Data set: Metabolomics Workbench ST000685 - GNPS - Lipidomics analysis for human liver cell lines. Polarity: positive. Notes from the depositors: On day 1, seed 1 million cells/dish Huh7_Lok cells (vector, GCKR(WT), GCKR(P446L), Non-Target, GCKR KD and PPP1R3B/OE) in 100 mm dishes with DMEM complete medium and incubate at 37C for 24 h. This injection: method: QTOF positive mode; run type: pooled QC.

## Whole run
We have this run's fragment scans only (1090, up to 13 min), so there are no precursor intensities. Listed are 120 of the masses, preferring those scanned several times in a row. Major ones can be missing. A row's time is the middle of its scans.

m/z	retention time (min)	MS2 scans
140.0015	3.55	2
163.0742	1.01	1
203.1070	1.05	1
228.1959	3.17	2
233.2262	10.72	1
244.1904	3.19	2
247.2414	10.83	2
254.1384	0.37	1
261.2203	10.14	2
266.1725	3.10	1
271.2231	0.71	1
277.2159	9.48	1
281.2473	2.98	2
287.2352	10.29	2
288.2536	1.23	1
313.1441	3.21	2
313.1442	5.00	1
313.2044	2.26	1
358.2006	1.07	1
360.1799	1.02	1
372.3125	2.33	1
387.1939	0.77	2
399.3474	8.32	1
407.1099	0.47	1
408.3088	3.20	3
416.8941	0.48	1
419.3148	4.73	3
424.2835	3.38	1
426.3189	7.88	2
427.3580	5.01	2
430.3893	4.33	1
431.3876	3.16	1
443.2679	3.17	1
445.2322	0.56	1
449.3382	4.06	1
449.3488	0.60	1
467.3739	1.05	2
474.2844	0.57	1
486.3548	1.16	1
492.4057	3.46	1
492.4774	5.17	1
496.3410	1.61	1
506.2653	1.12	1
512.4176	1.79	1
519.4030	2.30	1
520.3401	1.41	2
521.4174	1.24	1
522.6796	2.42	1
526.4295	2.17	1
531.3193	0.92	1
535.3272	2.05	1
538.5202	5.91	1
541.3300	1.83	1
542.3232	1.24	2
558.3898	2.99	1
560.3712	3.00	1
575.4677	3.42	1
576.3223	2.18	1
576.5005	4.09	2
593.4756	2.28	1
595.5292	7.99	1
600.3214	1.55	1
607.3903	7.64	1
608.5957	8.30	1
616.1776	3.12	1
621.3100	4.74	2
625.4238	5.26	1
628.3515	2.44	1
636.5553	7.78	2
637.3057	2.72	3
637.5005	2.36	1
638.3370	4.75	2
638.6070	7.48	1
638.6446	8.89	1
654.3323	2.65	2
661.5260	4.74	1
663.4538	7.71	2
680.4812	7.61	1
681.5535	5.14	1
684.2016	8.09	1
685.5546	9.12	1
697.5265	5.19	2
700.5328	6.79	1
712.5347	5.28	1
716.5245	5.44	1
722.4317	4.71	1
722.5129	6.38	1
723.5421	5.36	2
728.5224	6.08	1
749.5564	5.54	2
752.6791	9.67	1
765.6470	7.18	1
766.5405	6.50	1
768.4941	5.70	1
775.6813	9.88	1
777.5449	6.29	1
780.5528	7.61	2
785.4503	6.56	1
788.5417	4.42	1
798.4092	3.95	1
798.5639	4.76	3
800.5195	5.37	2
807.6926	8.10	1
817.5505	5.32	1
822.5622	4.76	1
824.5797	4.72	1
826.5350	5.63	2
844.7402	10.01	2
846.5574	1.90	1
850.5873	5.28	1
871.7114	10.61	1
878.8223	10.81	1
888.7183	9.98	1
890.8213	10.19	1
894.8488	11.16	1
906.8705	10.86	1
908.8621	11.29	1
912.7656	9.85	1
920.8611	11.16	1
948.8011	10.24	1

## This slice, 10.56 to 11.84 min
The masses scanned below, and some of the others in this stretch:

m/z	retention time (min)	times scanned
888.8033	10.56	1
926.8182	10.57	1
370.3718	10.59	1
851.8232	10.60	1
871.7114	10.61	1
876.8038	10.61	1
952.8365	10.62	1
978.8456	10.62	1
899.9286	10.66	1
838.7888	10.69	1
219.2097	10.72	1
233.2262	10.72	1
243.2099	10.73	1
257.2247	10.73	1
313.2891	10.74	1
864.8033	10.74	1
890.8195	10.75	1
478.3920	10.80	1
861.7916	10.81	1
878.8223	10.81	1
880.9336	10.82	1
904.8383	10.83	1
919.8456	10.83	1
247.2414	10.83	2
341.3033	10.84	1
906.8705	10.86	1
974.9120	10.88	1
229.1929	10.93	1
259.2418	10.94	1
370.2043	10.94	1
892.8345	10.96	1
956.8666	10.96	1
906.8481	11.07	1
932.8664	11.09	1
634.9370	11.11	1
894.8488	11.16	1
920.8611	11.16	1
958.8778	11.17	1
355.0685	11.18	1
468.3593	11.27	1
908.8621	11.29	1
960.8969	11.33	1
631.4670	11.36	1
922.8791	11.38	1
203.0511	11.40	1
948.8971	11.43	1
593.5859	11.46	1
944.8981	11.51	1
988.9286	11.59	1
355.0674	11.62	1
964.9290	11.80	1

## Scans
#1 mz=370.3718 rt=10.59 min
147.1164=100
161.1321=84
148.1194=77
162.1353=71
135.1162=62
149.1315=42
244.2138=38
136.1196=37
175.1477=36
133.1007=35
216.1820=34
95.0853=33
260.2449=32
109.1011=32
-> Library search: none. No formula scored well. By mass alone: 161.1321 C12H17+, 149.1315 C11H17+, 147.1164 C11H15+, 135.1162 C10H15+, 133.1007 C10H13+.

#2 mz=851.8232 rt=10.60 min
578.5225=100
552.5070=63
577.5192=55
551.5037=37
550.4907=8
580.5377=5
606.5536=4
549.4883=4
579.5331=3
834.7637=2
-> Ion formula probably C54H108NO5+.

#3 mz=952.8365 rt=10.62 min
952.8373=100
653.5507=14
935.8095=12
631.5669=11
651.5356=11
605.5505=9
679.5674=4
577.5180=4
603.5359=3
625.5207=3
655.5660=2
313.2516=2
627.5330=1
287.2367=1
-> Ion formula C61H110NO6+; adduct and structure open.

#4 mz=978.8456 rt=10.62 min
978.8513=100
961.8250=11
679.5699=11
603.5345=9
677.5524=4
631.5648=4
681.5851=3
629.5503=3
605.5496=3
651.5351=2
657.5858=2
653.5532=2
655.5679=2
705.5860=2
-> Ion formula C63H112NO6+; adduct and structure open. Likely class: Glycerolipids.

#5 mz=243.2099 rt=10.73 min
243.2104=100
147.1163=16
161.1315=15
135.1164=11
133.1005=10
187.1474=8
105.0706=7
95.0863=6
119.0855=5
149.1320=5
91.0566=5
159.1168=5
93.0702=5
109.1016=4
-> Ion formula C18H27+; adduct and structure open.

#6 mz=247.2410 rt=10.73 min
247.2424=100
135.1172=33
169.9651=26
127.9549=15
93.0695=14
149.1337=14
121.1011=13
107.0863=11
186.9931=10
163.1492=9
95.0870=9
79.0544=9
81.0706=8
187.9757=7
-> Ion formula C18H31+; adduct and structure open.

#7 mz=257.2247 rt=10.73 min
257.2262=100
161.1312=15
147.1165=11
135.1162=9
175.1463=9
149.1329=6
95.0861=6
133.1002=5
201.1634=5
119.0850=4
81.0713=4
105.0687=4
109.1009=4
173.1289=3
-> Ion formula C19H29+; adduct and structure open. Likely class: Steroids and steroid derivatives.
Possible structures (probability):
Androstane-3,17-diol, CC12CCC3C(CCC4CC(O)CCC43C)C1CCC2O as [M+H-2H2O]+: 17%
CC12CCCC1C1CC=C3CC(O)CCC3(C)C1CC2 as [M+H-H2O]+: 9%
CC12CCCC=C1CCC1C2CCC2(C)C(O)CCC12 as [M+H-H2O]+: 9%
none of these: 65%

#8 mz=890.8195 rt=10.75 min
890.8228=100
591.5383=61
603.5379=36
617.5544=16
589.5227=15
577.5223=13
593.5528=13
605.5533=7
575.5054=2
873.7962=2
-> Level 4: C56H108NO6+.

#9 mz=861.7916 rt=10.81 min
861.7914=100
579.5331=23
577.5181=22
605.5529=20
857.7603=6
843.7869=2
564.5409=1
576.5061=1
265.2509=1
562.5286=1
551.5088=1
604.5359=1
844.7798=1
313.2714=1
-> C55H105O6+; most likely C55H104O6 as [M+H]+. No structure assigned. Likely class: Glycerolipids.

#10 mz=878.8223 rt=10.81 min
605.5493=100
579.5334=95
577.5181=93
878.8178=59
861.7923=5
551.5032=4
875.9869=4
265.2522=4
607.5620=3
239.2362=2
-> Elutes with scan 9, and together they fit one molecule, C55H104O6, as [M+H]+ there and [M+NH4]+ here. Level 3: TG 52:1 | C55H104O6 | [M+NH4]+.

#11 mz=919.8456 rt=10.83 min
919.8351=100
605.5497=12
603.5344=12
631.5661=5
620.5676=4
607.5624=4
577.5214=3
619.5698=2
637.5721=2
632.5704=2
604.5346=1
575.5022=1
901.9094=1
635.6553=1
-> Ion formula C57H111N2O6+; adduct and structure open. This ion alone may not settle the call.

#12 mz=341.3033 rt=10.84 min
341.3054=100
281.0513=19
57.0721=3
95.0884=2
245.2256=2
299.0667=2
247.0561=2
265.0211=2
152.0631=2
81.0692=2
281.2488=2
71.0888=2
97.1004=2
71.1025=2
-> Reads as siloxane background ion. This scan alone may not settle the call.

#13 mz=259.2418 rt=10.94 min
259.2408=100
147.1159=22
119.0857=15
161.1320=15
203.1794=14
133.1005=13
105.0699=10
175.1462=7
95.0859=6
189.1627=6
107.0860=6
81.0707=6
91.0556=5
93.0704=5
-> Ion formula C19H31+; adduct and structure open.

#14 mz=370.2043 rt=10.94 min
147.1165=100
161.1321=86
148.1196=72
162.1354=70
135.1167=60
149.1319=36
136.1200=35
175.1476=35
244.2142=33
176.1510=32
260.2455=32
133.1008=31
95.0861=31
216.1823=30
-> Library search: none. No formula scored well. By mass alone: 161.1321 C12H17+, 149.1319 C11H17+, 147.1165 C11H15+, 135.1167 C10H15+, 133.1008 C10H13+.

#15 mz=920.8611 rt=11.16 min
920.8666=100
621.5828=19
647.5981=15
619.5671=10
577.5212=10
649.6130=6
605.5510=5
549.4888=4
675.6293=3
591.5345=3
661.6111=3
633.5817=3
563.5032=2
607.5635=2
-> Lipid: TG 55:1 (C58H110O6, [M+NH4]+).

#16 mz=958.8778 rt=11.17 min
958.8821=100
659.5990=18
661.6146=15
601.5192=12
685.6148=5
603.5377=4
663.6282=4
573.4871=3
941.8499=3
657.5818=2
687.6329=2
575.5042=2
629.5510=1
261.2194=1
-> Ion formula C61H116NO6+; adduct and structure open.

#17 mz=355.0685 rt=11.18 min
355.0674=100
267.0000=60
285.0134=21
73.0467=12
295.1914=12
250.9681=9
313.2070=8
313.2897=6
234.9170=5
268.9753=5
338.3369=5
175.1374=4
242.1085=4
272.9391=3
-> Reads as siloxane background ion.

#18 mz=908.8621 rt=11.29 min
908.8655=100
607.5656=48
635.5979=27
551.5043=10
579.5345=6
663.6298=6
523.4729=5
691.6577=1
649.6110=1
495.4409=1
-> Level 3: TG 54:0 | C57H110O6 | [M+NH4]+. Sum composition; the individual chains are not resolved.

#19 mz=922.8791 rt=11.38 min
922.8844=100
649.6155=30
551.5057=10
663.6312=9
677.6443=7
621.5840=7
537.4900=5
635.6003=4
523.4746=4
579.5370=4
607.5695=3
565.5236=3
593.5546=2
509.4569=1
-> [M+NH4]+ of TG 55:0, C58H112O6 (rule-based lipid annotation).

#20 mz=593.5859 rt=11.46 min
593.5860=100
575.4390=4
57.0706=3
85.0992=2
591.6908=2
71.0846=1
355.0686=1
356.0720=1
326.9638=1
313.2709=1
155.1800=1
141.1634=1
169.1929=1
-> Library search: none. No formula scored well. By mass alone: 155.1800 C11H23+, 141.1634 C10H21+, 71.0846 C5H11+, 57.0706 C4H9+.

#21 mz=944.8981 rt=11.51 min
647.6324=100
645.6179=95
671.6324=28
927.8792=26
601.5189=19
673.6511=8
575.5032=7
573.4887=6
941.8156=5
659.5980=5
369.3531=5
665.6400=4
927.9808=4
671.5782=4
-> Ion formula probably C61H118NO5+.

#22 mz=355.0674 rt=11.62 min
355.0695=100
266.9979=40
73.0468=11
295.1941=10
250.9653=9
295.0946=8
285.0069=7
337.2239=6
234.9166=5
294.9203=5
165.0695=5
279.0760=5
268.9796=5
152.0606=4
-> Reads as siloxane background ion. This scan alone may not settle the call.

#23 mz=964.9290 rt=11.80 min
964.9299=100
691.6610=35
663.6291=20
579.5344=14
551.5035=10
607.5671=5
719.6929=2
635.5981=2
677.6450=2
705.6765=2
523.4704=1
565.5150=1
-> Level 3: TG 58:0 | C61H118O6 | [M+NH4]+.

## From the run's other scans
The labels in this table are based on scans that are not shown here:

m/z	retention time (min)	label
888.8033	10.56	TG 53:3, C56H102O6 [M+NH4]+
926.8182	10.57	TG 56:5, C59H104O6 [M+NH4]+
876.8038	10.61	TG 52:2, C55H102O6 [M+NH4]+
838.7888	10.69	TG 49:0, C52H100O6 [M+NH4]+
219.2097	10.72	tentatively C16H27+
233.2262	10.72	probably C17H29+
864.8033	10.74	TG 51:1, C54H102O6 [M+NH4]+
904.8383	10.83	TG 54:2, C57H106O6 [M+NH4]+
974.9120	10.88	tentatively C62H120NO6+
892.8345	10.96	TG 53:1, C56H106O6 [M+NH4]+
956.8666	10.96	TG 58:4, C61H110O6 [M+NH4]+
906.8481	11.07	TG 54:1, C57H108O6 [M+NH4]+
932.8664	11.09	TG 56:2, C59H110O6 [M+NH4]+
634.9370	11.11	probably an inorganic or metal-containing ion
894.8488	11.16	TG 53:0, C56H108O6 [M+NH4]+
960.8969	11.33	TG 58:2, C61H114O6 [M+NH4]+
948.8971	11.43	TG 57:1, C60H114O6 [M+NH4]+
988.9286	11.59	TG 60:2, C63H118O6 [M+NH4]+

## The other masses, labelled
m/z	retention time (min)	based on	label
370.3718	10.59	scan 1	unknown
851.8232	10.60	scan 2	perhaps an isotope peak of C54H108NO5+
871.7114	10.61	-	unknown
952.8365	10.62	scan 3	C61H110NO6+
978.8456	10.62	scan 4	C63H112NO6+
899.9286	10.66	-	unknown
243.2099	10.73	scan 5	C18H27+
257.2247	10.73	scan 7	C19H29+
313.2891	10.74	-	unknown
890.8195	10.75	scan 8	C56H108NO6+
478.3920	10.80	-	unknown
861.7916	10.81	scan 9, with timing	probably [M+H]+ of the molecule that gives 878.8223 (TG 52:1)
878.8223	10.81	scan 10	TG 52:1, C55H104O6 [M+NH4]+
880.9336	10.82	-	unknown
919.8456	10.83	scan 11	probably C57H111N2O6+
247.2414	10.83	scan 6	C18H31+
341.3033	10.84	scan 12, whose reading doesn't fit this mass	unknown
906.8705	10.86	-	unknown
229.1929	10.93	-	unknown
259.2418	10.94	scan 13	C19H31+
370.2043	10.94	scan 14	unknown
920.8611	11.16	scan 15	TG 55:1, C58H110O6 [M+NH4]+
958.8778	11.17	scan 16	C61H116NO6+
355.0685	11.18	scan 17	probably a siloxane background ion
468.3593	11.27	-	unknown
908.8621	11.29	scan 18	TG 54:0, C57H110O6 [M+NH4]+
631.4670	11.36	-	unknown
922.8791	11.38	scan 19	TG 55:0, C58H112O6 [M+NH4]+
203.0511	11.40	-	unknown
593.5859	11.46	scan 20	unknown
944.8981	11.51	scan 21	tentatively C61H118NO5+
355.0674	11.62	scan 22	probably a siloxane background ion
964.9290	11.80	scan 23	TG 58:0, C61H118O6 [M+NH4]+

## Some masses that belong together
- At 10.81 min, 2 masses probably come from one molecule, TG 52:1 (C55H104O6): 878.8223 [M+NH4]+ and 861.7916 [M+H]+.